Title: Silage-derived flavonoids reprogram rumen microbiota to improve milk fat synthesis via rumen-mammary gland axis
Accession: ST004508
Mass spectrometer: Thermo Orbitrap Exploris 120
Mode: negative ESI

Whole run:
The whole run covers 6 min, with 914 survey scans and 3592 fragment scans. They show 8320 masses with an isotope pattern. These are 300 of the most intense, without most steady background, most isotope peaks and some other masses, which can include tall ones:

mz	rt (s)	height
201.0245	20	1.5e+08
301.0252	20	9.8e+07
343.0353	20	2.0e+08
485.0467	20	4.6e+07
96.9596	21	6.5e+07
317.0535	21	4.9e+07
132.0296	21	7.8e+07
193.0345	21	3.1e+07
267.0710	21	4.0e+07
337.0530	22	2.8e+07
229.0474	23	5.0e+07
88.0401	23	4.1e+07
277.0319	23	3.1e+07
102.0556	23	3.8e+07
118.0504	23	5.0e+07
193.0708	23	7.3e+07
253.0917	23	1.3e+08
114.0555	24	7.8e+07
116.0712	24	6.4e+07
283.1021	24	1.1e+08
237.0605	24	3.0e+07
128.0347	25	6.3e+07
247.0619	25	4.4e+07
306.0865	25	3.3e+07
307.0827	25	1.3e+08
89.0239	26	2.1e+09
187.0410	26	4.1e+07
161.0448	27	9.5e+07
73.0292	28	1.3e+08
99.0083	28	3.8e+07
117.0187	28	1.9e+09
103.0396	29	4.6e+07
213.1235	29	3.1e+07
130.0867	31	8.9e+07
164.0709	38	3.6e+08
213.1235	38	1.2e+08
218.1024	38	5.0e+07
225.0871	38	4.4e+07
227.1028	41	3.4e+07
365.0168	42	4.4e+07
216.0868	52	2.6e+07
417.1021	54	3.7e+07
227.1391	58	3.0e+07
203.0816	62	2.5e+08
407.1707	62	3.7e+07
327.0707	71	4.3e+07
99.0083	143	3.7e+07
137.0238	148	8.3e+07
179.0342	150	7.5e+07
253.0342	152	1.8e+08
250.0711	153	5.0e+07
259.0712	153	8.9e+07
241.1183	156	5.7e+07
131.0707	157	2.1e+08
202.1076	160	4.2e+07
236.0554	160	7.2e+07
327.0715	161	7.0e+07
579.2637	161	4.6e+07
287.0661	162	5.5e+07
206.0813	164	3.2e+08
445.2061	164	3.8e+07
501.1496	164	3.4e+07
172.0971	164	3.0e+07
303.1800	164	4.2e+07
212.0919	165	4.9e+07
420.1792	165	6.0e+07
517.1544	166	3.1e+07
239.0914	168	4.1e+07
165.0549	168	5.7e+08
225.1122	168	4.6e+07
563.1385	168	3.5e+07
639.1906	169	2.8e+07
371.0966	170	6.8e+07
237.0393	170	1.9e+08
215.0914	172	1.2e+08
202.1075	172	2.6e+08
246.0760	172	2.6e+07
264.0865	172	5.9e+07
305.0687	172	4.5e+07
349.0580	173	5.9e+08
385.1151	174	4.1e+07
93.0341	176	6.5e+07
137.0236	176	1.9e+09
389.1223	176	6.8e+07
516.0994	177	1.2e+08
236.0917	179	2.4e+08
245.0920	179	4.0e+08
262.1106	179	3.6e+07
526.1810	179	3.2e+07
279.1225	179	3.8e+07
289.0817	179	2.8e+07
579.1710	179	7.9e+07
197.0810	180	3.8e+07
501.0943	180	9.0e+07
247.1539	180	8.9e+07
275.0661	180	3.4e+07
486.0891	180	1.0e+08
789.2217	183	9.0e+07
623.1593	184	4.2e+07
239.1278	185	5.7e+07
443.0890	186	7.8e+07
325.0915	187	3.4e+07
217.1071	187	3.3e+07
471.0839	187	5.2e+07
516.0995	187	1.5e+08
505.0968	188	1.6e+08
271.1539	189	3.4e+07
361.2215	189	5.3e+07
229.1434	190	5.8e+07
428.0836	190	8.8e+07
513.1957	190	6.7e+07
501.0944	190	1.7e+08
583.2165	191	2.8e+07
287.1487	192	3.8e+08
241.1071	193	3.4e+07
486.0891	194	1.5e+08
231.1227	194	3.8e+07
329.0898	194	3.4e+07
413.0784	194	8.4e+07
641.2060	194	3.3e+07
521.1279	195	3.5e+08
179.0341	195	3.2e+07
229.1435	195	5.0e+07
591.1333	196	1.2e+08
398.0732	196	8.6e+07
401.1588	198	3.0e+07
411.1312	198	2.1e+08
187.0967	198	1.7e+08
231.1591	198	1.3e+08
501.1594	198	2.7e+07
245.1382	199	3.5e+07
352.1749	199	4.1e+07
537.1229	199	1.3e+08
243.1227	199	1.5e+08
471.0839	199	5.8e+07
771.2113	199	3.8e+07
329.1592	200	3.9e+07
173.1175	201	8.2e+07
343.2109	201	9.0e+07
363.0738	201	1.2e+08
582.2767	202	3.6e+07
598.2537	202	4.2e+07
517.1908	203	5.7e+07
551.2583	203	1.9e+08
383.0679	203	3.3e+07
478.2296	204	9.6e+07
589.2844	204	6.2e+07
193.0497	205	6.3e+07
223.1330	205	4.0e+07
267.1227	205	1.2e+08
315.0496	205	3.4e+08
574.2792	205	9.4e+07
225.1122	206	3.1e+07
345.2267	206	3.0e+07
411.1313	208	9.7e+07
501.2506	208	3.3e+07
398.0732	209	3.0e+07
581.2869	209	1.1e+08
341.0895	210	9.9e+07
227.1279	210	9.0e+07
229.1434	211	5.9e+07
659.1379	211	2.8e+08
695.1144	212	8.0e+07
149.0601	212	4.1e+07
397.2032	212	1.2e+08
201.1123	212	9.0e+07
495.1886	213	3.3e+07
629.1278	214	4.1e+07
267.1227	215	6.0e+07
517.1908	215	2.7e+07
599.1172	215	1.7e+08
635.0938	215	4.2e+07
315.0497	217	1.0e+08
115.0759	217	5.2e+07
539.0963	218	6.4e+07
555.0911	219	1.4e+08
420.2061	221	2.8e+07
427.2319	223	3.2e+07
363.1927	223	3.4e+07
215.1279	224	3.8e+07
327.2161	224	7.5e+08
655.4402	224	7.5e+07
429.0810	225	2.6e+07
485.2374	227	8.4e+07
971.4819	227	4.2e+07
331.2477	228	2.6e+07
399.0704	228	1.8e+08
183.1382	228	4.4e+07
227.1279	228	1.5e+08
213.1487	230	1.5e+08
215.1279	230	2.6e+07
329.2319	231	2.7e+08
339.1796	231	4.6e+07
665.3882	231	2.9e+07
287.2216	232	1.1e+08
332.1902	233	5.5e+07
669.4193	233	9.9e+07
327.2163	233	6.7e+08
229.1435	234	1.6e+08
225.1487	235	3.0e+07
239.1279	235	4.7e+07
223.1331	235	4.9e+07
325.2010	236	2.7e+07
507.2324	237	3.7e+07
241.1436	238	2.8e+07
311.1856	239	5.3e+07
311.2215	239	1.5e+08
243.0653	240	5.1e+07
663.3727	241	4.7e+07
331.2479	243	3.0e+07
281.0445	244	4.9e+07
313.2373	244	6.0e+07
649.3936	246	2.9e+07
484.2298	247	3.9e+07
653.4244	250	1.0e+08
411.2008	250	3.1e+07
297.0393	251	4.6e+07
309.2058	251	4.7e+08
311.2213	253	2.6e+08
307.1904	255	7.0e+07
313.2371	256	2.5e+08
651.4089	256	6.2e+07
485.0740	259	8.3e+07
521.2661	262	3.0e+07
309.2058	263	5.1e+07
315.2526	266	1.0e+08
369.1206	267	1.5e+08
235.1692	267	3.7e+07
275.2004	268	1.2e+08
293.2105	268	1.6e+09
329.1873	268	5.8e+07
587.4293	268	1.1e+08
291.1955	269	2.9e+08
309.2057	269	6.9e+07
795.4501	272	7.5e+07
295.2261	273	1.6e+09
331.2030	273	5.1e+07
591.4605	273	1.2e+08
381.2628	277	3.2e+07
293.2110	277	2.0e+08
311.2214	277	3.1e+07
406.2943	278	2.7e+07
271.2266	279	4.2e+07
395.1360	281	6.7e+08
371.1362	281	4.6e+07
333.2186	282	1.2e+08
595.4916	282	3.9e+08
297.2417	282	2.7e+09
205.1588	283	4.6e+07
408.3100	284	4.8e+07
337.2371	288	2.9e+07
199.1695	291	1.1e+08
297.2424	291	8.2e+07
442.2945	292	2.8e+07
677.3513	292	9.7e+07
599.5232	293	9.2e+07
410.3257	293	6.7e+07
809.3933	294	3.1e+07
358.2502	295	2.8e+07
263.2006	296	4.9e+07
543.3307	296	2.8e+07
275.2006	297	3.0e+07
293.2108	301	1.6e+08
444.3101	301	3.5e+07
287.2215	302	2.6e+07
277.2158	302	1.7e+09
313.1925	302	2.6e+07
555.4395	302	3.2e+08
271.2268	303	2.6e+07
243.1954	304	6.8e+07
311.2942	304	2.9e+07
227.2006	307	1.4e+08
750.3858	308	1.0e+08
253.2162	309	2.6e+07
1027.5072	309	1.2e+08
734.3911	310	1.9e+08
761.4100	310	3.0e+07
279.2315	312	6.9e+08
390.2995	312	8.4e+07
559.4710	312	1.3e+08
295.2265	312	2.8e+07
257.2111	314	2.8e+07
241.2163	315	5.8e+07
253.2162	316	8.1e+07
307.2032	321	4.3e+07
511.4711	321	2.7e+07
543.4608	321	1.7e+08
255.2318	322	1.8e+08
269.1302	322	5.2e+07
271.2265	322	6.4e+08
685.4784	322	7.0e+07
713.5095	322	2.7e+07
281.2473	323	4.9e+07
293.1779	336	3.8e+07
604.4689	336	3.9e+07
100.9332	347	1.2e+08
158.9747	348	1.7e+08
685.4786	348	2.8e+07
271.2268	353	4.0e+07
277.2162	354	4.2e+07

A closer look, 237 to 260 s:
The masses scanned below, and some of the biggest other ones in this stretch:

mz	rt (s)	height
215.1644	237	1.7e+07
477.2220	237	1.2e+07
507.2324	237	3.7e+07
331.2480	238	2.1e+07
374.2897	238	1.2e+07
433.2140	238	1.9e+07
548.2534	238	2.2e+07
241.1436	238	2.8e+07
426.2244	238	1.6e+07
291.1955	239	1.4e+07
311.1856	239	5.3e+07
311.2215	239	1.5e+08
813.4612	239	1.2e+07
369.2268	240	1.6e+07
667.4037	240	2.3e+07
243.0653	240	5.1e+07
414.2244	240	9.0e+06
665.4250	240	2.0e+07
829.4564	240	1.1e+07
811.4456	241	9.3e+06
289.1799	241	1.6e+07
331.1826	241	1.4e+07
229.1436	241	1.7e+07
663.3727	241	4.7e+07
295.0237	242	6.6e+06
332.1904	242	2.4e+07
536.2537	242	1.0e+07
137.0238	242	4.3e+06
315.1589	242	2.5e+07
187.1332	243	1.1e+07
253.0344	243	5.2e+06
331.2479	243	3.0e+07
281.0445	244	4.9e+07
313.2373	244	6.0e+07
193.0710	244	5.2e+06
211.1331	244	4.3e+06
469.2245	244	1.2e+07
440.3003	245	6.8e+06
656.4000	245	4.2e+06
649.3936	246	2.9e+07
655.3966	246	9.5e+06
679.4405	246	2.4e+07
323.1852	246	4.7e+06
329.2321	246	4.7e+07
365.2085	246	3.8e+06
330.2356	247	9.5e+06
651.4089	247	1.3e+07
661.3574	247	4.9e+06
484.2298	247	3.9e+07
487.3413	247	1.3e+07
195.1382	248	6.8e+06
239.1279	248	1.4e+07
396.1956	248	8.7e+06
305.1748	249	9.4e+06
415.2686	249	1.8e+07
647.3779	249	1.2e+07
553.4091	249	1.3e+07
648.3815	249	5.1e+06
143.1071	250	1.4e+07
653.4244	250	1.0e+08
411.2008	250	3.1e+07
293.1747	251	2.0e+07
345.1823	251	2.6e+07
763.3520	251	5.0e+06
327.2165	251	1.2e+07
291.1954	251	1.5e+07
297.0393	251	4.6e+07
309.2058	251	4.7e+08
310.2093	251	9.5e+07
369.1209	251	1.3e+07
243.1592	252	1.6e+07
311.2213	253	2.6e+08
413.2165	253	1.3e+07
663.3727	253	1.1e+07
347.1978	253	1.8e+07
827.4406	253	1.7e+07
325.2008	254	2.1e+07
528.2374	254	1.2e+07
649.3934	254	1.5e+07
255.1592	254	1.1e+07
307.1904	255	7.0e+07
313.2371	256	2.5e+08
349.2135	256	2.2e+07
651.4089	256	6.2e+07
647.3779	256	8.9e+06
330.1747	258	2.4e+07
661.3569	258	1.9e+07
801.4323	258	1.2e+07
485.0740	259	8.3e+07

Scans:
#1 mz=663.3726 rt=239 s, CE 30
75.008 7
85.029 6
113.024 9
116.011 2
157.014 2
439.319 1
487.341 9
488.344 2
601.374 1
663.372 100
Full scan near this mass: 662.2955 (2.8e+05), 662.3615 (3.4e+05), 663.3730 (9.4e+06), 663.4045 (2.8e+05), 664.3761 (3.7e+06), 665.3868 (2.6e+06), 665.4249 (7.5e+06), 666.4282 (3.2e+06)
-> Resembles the [M-H]- spectrum of Olean-12-en-28-oic acid, 3-(beta-D-glucopyranuronosyloxy)-23-hydroxy-, (3beta,5xi,9xi,18xi)- (CC1(C)CCC2(C(=O)O)CCC3(C)C(=CCC4C5(C)CCC(OC6OC(C(=O)O)C(O)C(O)C6O)C(C)(CO)C5CCC43C)C2C1, m/z 647.3801); the precursor differs by +O. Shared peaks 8, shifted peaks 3. Ion C36H55O11-, neutral C36H56O11. Most simply an extra oxygen (hydroxylated or oxidized form), position undetermined. The formula is firmer than the structure.
Peak formulas, by exact mass:
75.008 C2H3O3-
85.029 C4H5O2-
113.024 C5H5O3-
157.014 C6H5O5-
439.319 C29H43O3-
487.341 C30H47O5-
663.372 C36H55O11- (precursor)

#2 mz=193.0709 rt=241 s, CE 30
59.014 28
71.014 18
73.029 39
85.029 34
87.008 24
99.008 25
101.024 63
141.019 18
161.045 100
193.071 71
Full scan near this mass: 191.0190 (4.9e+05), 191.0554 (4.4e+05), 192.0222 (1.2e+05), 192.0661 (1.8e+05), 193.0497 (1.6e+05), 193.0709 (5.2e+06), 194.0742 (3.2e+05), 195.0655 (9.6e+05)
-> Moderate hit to Quebrachitol, COC1C(O)C(O)C(O)C(O)C1O; C7H14O6 as [M-H]-. The formula is firmer than the structure. Class: Organic oxygen compounds / Organooxygen compounds.
Peak formulas, by exact mass:
59.014 C2H3O2-
71.014 C3H3O2-
73.029 C3H5O2-
85.029 C4H5O2-
87.008 C3H3O3-
99.008 C4H3O3-
101.024 C4H5O3-
141.019 C6H5O4-
161.045 C6H9O5-
193.071 C7H13O6- (precursor)

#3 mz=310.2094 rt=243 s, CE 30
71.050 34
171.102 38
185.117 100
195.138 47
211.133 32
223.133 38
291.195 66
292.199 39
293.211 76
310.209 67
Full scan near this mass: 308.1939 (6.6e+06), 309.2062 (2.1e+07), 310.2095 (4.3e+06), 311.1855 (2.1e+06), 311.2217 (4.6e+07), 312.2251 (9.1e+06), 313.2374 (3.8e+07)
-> Ion C18H29O4-, likely [M-H]- of C18H30O4; structure open. What was isolated is the M+1 isotope of that ion. (p = 0.87)

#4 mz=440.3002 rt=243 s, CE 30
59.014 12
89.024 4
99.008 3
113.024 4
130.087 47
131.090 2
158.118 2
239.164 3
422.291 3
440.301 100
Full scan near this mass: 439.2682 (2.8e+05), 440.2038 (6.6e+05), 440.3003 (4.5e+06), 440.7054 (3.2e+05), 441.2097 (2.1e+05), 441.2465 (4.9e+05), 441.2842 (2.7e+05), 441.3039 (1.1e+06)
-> Ion C24H42NO6-, likely [M-H]- of C24H43NO6; structure open. (p = 0.95). Likely class: Carboxylic acids and derivatives.
Peak formulas, by exact mass:
59.014 C2H3O2-
89.024 C3H5O3-
99.008 C4H3O3-
113.024 C5H5O3-
130.087 C6H12NO2-
158.118 C8H16NO2-
239.164 C14H23O3-
440.301 C24H42NO6- (precursor)

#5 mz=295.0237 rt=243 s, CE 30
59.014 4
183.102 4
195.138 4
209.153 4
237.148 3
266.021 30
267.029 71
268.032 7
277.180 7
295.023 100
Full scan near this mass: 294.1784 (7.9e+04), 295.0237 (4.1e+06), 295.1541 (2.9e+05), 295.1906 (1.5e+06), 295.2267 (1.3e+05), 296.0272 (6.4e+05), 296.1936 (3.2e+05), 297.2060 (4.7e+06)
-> Neutral losses: CO to 267.029. Fragments with one fitting formula: 59.014 C2H3O2-.

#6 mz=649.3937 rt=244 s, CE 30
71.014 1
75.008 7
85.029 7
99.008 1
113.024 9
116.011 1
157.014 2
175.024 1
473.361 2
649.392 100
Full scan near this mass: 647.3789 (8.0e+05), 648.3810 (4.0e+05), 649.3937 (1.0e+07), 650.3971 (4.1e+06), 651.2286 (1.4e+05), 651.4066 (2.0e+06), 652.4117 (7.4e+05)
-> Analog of Olean-12-en-28-oic acid, 3-(beta-D-glucopyranuronosyloxy)-23-hydroxy-, (3beta,5xi,9xi,18xi)- (CC1(C)CCC2(C(=O)O)CCC3(C)C(=CCC4C5(C)CCC(OC6OC(C(=O)O)C(O)C(O)C6O)C(C)(CO)C5CCC43C)C2C1); mass difference +2.0157, +H2. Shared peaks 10, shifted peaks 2. That gives C36H58O10 ([M-H]-). The link is tentative.
Peak formulas, by exact mass:
71.014 C3H3O2-
75.008 C2H3O3-
85.029 C4H5O2-
99.008 C4H3O3-
113.024 C5H5O3-
157.014 C6H5O5-
175.024 C6H7O6-
473.361 C30H49O4-
649.392 C36H57O10- (precursor)

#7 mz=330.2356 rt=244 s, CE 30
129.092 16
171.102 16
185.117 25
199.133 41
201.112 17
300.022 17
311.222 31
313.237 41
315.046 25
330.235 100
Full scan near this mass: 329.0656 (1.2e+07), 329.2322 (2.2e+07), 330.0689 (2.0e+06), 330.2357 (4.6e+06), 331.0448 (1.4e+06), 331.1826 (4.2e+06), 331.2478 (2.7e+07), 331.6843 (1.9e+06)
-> Ion C18H33O5-, likely [M-H]- of C18H34O5; structure open. What was isolated is the M+1 isotope of that ion. (p = 0.90)

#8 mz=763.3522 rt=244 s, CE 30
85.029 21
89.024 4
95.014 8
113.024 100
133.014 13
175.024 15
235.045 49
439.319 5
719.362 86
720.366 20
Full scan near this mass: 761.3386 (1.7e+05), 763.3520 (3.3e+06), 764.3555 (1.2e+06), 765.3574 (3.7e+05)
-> Ion C39H55O15-, likely [M-H]- of C39H56O15; structure open. (p = 0.95).
Peak formulas, by exact mass:
85.029 C4H5O2-
95.014 C5H3O2-
113.024 C5H5O3-
133.014 C4H5O5-
175.024 C6H7O6-
235.045 C8H11O8-
439.319 C29H43O3-
719.362 C38H55O13-

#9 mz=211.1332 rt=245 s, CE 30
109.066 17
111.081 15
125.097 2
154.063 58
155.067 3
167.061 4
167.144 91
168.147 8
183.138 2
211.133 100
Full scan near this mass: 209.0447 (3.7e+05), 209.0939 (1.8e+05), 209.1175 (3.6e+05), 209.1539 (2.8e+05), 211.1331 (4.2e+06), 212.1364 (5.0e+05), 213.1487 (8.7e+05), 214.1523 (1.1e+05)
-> The ion is C12H19O3-. Possibly formed in the source. (p = 1.00).
Peak formulas, by exact mass:
109.066 C7H9O-
111.081 C7H11O-
154.063 C8H10O3-•
167.144 C11H19O-
211.133 C12H19O3- (precursor)

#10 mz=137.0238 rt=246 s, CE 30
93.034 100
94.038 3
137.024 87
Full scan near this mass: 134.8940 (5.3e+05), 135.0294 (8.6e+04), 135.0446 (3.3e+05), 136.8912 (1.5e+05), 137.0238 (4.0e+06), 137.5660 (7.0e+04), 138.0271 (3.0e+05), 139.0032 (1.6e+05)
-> Ion C7H5O3-, likely [M-H]- of C7H6O3; structure open. (p = 0.99).
Peak formulas, by exact mass:
93.034 C6H5O-
137.024 C7H5O3- (precursor)
Ranked candidates for C7H6O3 [M-H]-:
24% 4-Hydroxybenzoic acid, O=C(O)c1ccc(O)cc1
15% Salicylic acid, O=C(O)c1ccccc1O
3% 3-oxocyclohexa-1,4-diene-1-carboxylic acid, O=C1C=CCC(C(=O)O)=C1
58% not listed

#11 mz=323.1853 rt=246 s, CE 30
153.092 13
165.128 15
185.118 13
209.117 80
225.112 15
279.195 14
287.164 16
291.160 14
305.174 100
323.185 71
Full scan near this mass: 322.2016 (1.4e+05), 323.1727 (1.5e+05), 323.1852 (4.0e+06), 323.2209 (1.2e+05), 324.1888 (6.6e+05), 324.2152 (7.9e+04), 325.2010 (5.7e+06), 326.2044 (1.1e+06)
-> The ion is C18H27O5-. (p = 1.00).
Peak formulas, by exact mass:
153.092 C9H13O2-
165.128 C11H17O-
185.118 C10H17O3-
209.117 C12H17O3-
225.112 C12H17O4-
279.195 C17H27O3-
287.164 C18H23O3-
291.160 C17H23O4-
305.174 C18H25O4-
323.185 C18H27O5- (precursor)

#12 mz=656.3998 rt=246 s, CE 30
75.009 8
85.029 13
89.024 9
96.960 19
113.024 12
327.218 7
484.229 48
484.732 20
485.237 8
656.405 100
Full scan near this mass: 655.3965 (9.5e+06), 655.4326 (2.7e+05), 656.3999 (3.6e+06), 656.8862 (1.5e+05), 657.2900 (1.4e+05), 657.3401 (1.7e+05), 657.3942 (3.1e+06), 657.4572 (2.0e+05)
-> Fragments with one fitting formula: 113.024 C5H5O3-, 89.024 C3H5O3-, 85.029 C4H5O2-, 75.009 C2H3O3-. Often a marker: 113.024 (hexuronic acid or hexose fragment), 89.024 (lactate); isomers are possible.

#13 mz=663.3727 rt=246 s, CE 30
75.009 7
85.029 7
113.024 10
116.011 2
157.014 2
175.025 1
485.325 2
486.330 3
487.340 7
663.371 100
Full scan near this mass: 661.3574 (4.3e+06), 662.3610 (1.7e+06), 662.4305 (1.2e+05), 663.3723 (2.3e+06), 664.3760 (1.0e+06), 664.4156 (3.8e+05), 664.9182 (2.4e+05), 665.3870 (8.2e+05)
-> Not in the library, but it fragments like Olean-12-en-28-oic acid, 3-(beta-D-glucopyranuronosyloxy)-23-hydroxy-, (3beta,5xi,9xi,18xi)- (CC1(C)CCC2(C(=O)O)CCC3(C)C(=CCC4C5(C)CCC(OC6OC(C(=O)O)C(O)C(O)C6O)C(C)(CO)C5CCC43C)C2C1) offset by +15.9949 = +O. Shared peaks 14, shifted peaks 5. So [M-H]- of C36H56O11. The formula is firmer than the structure.
Peak formulas, by exact mass:
75.009 C2H3O3-
85.029 C4H5O2-
113.024 C5H5O3-
157.014 C6H5O5-
175.025 C6H7O6-
485.325 C30H45O5-
487.340 C30H47O5-
663.371 C36H55O11- (precursor)

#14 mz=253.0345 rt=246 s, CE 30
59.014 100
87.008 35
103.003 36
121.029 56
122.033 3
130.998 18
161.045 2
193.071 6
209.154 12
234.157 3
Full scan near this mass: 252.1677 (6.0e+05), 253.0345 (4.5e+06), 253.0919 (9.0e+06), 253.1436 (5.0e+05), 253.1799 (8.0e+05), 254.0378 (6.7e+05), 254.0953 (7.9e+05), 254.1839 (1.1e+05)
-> Tentatively Benzoyl meso-tartaric acid, O=C(OC(C(=O)O)C(O)C(=O)O)c1ccccc1 (C11H10O7, [M-H]-). (p = 0.66) Likely class: Benzene and substituted derivatives. The spectrum may be mixed.
Peak formulas, by exact mass:
59.014 C2H3O2-
87.008 C3H3O3-
103.003 C3H3O4-
121.029 C7H5O2-
130.998 C4H3O5-
Ranked candidates for C11H10O7 [M-H]-:
66% Benzoyl meso-tartaric acid, O=C(OC(C(=O)O)C(O)C(=O)O)c1ccccc1
8% 4-benzoyloxy-2,3-dihydroxy-4-oxobutanoic acid, O=C(OC(=O)C(O)C(O)C(=O)O)c1ccccc1
26% not listed

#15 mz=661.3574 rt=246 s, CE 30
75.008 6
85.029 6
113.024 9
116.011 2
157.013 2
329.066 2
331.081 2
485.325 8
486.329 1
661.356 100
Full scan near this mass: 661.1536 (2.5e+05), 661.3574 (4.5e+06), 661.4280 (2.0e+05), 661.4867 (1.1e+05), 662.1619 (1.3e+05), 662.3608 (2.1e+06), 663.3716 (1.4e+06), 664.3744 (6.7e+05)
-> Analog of Olean-12-en-28-oic acid, 3-(beta-D-glucopyranuronosyloxy)-23-hydroxy-, (3beta,5xi,9xi,18xi)- (CC1(C)CCC2(C(=O)O)CCC3(C)C(=CCC4C5(C)CCC(OC6OC(C(=O)O)C(O)C(O)C6O)C(C)(CO)C5CCC43C)C2C1); mass difference +13.9793, +O -H2. 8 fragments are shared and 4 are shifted. That gives C36H54O11 ([M-H]-). The link is tentative.
Peak formulas, by exact mass:
75.008 C2H3O3-
85.029 C4H5O2-
113.024 C5H5O3-
157.013 C6H5O5-
485.325 C30H45O5-
661.356 C36H53O11- (precursor)

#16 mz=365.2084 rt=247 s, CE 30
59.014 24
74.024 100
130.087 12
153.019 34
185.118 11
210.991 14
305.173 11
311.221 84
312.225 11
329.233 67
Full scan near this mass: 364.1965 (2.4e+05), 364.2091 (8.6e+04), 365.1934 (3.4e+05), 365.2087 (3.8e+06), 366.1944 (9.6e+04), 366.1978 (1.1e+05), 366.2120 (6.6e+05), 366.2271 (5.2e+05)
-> Ion C18H34ClO5-, likely [M+Cl]- of C18H34O5; structure open. Another ion of the same compound would help confirm this. (p = 0.92).
Peak formulas, by exact mass:
59.014 C2H3O2-
185.118 C10H17O3-
311.221 C18H31O4-
329.233 C18H33O5-

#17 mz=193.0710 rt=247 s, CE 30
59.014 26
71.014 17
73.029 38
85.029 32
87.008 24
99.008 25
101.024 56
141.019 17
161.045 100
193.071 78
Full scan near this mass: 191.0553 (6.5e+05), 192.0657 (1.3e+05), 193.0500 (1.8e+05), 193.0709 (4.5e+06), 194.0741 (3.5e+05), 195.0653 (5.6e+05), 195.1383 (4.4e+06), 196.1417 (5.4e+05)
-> [M-H]- of C7H14O6. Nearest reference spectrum Quebrachitol, COC1C(O)C(O)C(O)C(O)C1O; the fit is partial, so an isomer is as likely. Class: Organic oxygen compounds > Organooxygen compounds.
Peak formulas, by exact mass:
59.014 C2H3O2-
71.014 C3H3O2-
73.029 C3H5O2-
85.029 C4H5O2-
87.008 C3H3O3-
99.008 C4H3O3-
101.024 C4H5O3-
141.019 C6H5O4-
161.045 C6H9O5-
193.071 C7H13O6- (precursor)

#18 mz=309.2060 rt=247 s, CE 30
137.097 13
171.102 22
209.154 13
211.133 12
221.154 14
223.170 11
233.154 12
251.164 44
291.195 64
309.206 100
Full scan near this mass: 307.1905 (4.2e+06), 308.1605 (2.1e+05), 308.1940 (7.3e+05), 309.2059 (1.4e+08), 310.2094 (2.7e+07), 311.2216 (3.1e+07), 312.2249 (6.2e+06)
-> The ion is C18H29O4-. (p = 1.00).
Peak formulas, by exact mass:
137.097 C9H13O-
171.102 C9H15O3-
209.154 C13H21O2-
211.133 C12H19O3-
221.154 C14H21O2-
223.170 C14H23O2-
233.154 C15H21O2-
251.164 C15H23O3-
291.195 C18H27O3-
309.206 C18H29O4- (precursor)

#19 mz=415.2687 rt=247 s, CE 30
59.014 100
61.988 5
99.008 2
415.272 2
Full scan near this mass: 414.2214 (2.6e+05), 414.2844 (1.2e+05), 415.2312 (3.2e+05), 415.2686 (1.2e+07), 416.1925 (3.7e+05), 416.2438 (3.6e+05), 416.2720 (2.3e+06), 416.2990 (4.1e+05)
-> Level 4: C22H39O7-.
Peak formulas, by exact mass:
59.014 C2H3O2-
415.272 C22H39O7- (precursor)

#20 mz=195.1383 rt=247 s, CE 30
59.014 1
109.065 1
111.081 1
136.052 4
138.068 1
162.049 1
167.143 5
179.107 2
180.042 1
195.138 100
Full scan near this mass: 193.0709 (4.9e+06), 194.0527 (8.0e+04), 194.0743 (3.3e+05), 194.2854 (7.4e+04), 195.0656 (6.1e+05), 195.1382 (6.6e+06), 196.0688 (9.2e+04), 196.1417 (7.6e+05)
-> The ion is C12H19O2-. Possibly formed in the source. (p = 0.99).
Peak formulas, by exact mass:
59.014 C2H3O2-
109.065 C7H9O-
111.081 C7H11O-
138.068 C8H10O2-•
167.143 C11H19O-
179.107 C11H15O2-
195.138 C12H19O2- (precursor)

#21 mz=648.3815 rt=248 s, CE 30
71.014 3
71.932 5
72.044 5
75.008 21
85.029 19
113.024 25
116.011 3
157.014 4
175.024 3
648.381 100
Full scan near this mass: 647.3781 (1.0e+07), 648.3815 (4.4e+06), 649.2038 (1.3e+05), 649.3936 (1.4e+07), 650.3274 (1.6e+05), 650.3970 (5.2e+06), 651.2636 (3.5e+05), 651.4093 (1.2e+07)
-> Likely CC1(C)CCC2(C(=O)O)CCC3(C)C(=CCC4C5(C)CCC(OC6OC(C(=O)O)C(O)C(O)C6O)C(C)(CO)C5CCC43C)C2C1 or a close isomer (C36H56O10, [M-H]-). (p = 0.80) Likely class: Prenol lipids. What was isolated is the M+1 isotope of that ion.

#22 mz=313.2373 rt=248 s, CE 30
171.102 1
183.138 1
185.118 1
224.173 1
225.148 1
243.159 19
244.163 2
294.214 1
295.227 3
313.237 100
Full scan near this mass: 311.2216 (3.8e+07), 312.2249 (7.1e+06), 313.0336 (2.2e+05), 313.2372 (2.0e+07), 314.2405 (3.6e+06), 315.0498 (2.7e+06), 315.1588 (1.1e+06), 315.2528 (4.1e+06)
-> The ion is C18H33O4-. (p = 1.00). Likely class: Fatty Acyls.
Peak formulas, by exact mass:
171.102 C9H15O3-
183.138 C11H19O2-
185.118 C10H17O3-
225.148 C13H21O3-
243.159 C13H23O4-
295.227 C18H31O3-
313.237 C18H33O4- (precursor)

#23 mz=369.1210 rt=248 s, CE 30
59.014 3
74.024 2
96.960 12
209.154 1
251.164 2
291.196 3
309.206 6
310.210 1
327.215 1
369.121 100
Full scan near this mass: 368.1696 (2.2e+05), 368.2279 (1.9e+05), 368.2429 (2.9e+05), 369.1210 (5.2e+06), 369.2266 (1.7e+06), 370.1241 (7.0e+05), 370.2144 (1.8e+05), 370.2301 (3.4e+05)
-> Ion C14H25O9S-, likely [M-H]- of C14H26O9S; structure open. (p = 0.97).
Peak formulas, by exact mass:
59.014 C2H3O2-
96.960 HO4S-
209.154 C13H21O2-
369.121 C14H25O9S- (precursor)
Ranked candidates for C14H26O9S [M-H]-:
9% C=CC(CCCCC)OC1OC(CO)C(O)C(OS(=O)(=O)O)C1O (in silico)
6% C=CC(CCCCC)OC1OC(COS(=O)(=O)O)C(O)C(O)C1O
4% C=CCCCCCCOC1OC(COS(=O)(=O)O)C(O)C(O)C1O
3% C=CC(CCCCC)OC1OC(CO)C(O)C(O)C1OS(=O)(=O)O (in silico)
78% not listed

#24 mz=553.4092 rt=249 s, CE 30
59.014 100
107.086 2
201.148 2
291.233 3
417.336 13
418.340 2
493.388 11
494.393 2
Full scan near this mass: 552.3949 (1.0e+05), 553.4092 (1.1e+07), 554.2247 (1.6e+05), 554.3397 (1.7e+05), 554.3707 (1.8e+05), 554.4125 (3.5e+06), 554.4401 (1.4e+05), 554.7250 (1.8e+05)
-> Ion formula probably C32H57O7-. (p = 0.66).
Peak formulas, by exact mass:
59.014 C2H3O2-
417.336 C27H45O3-
493.388 C30H53O5-

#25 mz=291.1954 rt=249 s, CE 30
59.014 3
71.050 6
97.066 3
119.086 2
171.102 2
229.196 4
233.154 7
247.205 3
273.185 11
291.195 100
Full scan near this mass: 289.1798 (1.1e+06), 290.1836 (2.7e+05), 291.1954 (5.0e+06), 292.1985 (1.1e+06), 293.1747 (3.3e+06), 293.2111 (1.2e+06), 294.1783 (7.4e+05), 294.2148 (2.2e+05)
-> Elutes with scan 18, and together they fit one molecule, C18H30O4, as [M-H]- there and [M-H-H2O]- here. The ion is then C18H27O3-.
Peak formulas, by exact mass:
59.014 C2H3O2-
71.050 C4H7O-
97.066 C6H9O-
119.086 C9H11-
229.196 C17H25-
233.154 C15H21O2-
247.205 C17H27O-
273.185 C18H25O2-
291.195 C18H27O3- (precursor)

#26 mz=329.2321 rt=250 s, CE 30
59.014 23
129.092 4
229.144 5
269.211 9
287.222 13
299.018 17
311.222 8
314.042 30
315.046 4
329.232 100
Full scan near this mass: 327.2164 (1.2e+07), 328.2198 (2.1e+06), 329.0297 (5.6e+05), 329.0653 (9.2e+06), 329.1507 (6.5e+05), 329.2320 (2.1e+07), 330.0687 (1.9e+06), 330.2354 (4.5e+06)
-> Appears at about the same time as scan 16, and the two masses fit one molecule, C18H34O5, as [M+Cl]- there and [M-H]- here. So this ion is probably C18H33O5-.
Peak formulas, by exact mass:
59.014 C2H3O2-
129.092 C7H13O2-
229.144 C12H21O4-
269.211 C16H29O3-
287.222 C16H31O4-
311.222 C18H31O4-
329.232 C18H33O5- (precursor)

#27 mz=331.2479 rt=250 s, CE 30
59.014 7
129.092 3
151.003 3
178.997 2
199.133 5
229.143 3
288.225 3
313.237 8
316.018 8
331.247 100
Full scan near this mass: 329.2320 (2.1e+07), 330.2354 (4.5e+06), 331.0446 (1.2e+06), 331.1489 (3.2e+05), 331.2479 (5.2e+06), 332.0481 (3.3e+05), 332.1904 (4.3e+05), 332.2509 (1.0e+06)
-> The ion is C18H35O5-. (p = 1.00). Likely class: Fatty Acyls.
Peak formulas, by exact mass:
59.014 C2H3O2-
129.092 C7H13O2-
199.133 C11H19O3-
229.143 C12H21O4-
313.237 C18H33O4-
331.247 C18H35O5- (precursor)

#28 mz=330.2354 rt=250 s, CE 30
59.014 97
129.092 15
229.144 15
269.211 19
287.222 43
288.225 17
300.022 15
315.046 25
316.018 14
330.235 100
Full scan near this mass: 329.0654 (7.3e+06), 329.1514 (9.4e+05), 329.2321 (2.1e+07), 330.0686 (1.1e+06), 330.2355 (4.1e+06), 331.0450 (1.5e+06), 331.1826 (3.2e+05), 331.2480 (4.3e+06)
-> Ion C18H33O5-, likely [M-H]- of C18H34O5; structure open. What was isolated is the M+1 isotope of that ion. (p = 0.92)

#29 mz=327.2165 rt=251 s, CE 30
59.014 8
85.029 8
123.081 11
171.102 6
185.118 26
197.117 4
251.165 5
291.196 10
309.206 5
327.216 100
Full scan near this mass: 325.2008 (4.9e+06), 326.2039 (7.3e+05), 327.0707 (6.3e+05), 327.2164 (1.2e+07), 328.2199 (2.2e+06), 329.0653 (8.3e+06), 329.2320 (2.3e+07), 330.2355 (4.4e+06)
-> The ion is C18H31O5-. (p = 1.00).
Peak formulas, by exact mass:
59.014 C2H3O2-
85.029 C4H5O2-
123.081 C8H11O-
171.102 C9H15O3-
185.118 C10H17O3-
197.117 C11H17O3-
251.165 C15H23O3-
291.196 C18H27O3-
309.206 C18H29O4-
327.216 C18H31O5- (precursor)

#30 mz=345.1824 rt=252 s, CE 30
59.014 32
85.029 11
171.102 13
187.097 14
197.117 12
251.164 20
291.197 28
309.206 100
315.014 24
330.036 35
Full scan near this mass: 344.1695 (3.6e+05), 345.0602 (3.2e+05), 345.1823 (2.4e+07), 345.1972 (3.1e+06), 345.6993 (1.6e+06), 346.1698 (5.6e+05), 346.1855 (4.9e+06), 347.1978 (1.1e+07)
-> Comes out with scan 18, and the two masses fit one molecule, C18H30O4, as [M-H]- there and [M+Cl]- here. That would make the ion C18H30ClO4-.
Peak formulas, by exact mass:
59.014 C2H3O2-
85.029 C4H5O2-
171.102 C9H15O3-
187.097 C9H15O4-
197.117 C11H17O3-
251.164 C15H23O3-
309.206 C18H29O4-

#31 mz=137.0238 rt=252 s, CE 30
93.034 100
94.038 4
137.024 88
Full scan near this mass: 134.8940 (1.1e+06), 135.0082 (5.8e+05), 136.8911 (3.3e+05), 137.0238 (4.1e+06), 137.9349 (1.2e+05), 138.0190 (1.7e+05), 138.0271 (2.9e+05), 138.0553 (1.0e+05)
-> Ion C7H5O3-, likely [M-H]- of C7H6O3; structure open. (p = 0.99).
Peak formulas, by exact mass:
93.034 C6H5O-
137.024 C7H5O3- (precursor)
Ranked candidates for C7H6O3 [M-H]-:
24% 4-Hydroxybenzoic acid, O=C(O)c1ccc(O)cc1
15% Salicylic acid, O=C(O)c1ccccc1O
3% 3-oxocyclohexa-1,4-diene-1-carboxylic acid, O=C1C=CCC(C(=O)O)=C1
58% not listed

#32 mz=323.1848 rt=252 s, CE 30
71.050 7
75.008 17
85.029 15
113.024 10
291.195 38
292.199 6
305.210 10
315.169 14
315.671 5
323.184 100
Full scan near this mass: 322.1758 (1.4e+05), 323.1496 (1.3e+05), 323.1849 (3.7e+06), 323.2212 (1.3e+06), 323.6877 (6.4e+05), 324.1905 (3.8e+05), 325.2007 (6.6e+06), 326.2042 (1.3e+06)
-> The ion is C18H27O5-. A better scan would help confirm this.

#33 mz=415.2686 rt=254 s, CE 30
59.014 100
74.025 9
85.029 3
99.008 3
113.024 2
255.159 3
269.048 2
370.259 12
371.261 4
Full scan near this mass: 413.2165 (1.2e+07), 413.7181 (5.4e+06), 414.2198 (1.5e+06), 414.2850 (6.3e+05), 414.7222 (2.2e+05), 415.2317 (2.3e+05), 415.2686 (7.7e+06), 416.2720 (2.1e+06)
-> Ion formula probably C22H39O7-. Another ion of the same compound would help confirm this. (p = 0.67).
Peak formulas, by exact mass:
59.014 C2H3O2-

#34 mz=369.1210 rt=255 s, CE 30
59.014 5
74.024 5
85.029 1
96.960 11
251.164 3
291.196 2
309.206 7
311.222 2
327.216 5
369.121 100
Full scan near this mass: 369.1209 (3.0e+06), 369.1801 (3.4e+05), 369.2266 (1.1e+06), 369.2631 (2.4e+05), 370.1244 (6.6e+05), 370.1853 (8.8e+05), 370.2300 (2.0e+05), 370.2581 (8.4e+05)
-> Ion C14H25O9S-, likely [M-H]- of C14H26O9S; structure open.

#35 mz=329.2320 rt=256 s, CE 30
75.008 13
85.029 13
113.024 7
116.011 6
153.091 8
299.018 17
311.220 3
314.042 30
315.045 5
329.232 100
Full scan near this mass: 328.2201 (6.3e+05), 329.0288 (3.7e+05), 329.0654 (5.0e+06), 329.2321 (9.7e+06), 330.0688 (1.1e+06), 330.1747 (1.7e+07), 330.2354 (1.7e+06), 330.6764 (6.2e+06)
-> Elutes with scan 16, and the two masses fit one molecule, C18H34O5, as [M+Cl]- there and [M-H]- here. So this ion is probably C18H33O5-.

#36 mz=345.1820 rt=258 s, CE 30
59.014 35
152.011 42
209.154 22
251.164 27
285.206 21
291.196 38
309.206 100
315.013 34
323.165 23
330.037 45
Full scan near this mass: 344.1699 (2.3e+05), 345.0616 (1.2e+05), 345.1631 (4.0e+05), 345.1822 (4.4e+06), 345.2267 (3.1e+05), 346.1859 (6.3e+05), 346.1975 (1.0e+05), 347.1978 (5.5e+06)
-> Appears at about the same time as scan 18, and the two masses fit one molecule, C18H30O4, as [M-H]- there and [M+Cl]- here. So this ion is probably C18H30ClO4-.
Peak formulas, by exact mass:
59.014 C2H3O2-
209.154 C13H21O2-
251.164 C15H23O3-
285.206 C16H29O4-
291.196 C18H27O3-
309.206 C18H29O4-

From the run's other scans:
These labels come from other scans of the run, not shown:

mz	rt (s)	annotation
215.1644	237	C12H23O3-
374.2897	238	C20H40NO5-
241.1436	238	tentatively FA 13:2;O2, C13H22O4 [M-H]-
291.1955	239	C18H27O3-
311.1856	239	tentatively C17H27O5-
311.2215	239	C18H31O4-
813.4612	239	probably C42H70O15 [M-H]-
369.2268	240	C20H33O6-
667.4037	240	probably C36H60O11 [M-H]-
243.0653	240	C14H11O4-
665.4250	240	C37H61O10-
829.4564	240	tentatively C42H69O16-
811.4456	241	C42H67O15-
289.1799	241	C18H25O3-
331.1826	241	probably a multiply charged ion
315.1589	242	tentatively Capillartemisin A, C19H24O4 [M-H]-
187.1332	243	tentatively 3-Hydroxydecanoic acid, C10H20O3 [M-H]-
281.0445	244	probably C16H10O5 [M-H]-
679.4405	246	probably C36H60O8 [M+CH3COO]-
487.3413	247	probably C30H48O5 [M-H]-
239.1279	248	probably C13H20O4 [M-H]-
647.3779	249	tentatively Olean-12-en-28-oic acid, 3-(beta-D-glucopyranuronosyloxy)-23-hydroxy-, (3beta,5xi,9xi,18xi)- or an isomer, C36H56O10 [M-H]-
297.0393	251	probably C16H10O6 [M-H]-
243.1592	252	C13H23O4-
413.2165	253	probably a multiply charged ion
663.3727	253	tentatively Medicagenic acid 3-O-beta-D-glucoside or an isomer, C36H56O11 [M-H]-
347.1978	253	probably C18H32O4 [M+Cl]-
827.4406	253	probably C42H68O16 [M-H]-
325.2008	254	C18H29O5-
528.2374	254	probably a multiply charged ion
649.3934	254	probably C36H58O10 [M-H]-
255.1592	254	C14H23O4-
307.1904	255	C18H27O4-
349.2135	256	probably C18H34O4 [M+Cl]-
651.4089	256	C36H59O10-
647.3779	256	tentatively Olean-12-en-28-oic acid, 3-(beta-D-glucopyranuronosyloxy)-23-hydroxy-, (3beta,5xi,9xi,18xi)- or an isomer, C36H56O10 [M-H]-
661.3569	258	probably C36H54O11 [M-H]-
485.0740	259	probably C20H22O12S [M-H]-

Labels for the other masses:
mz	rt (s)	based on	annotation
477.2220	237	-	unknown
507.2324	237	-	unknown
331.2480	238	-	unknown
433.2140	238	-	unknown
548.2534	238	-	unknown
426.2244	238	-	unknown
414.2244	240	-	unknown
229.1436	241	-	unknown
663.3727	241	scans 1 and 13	probably C36H56O11 [M-H]-
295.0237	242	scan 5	unknown
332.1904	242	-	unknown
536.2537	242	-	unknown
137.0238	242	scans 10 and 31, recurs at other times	probably C7H6O3 [M-H]- (perhaps background, or a peak's tail)
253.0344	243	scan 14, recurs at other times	tentatively Benzoyl meso-tartaric acid, C11H10O7 [M-H]- (the spectrum may be mixed) (perhaps background, or a peak's tail)
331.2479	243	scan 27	C18H35O5-
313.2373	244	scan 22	C18H33O4-
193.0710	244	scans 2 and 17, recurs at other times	tentatively Quebrachitol or an isomer, C7H14O6 [M-H]- (perhaps background, or a peak's tail)
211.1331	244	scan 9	C12H19O3-
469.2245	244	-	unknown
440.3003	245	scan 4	probably C24H43NO6 [M-H]-
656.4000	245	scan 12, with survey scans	probably an isotope peak of 655.3966
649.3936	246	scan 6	probably C36H58O10 [M-H]-
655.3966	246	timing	probably [M+Cl]- of the molecule that gives 679.4405 (C36H60O8)
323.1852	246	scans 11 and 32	C18H27O5-
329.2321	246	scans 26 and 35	probably C18H34O5 [M-H]-
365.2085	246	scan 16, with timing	probably [M+Cl]- of the molecule that gives 329.2321 (C18H34O5)
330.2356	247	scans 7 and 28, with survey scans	probably an isotope peak of 329.2321
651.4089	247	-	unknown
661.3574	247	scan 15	probably C36H54O11 [M-H]-
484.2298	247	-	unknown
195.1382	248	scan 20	C12H19O2-
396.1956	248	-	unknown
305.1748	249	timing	probably an in-source fragment of the molecule that gives 323.1852 (C18H27O5-)
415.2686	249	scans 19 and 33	C22H39O7-
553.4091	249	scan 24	tentatively C32H57O7-
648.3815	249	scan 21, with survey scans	probably an isotope peak of 647.3779
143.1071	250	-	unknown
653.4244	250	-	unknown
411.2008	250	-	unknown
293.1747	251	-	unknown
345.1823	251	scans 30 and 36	probably C18H30O4 [M+Cl]-
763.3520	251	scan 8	probably C39H56O15 [M-H]-
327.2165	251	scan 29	C18H31O5-
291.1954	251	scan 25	C18H27O3-
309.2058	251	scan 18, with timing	probably [M-H]- of the molecule that gives 345.1823 (C18H30O4)
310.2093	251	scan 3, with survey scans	probably an isotope peak of 309.2058
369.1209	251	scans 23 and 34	probably C14H26O9S [M-H]-
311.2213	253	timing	probably [M-H]- of the molecule that gives 347.1978 (C18H32O4)
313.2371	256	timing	probably [M-H]- of the molecule that gives 349.2135 (C18H34O4)
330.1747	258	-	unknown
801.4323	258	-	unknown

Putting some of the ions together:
- At 246 s, 2 masses probably come from one molecule, C36H60O8: 679.4405 [M+CH3COO]- and 655.3966 [M+Cl]-.
- At 246 s, 2 masses probably come from one molecule, C18H34O5: 329.2321 [M-H]- and 365.2085 [M+Cl]-.
- At 251 s, 2 masses probably come from one molecule, C18H30O4: 345.1823 [M+Cl]- and 309.2058 [M-H]-.
- At 253 s, 2 masses probably come from one molecule, C18H32O4: 347.1978 [M+Cl]- and 311.2213 [M-H]-.
- At 256 s, 2 masses probably come from one molecule, C18H34O4: 349.2135 [M+Cl]- and 313.2371 [M-H]-.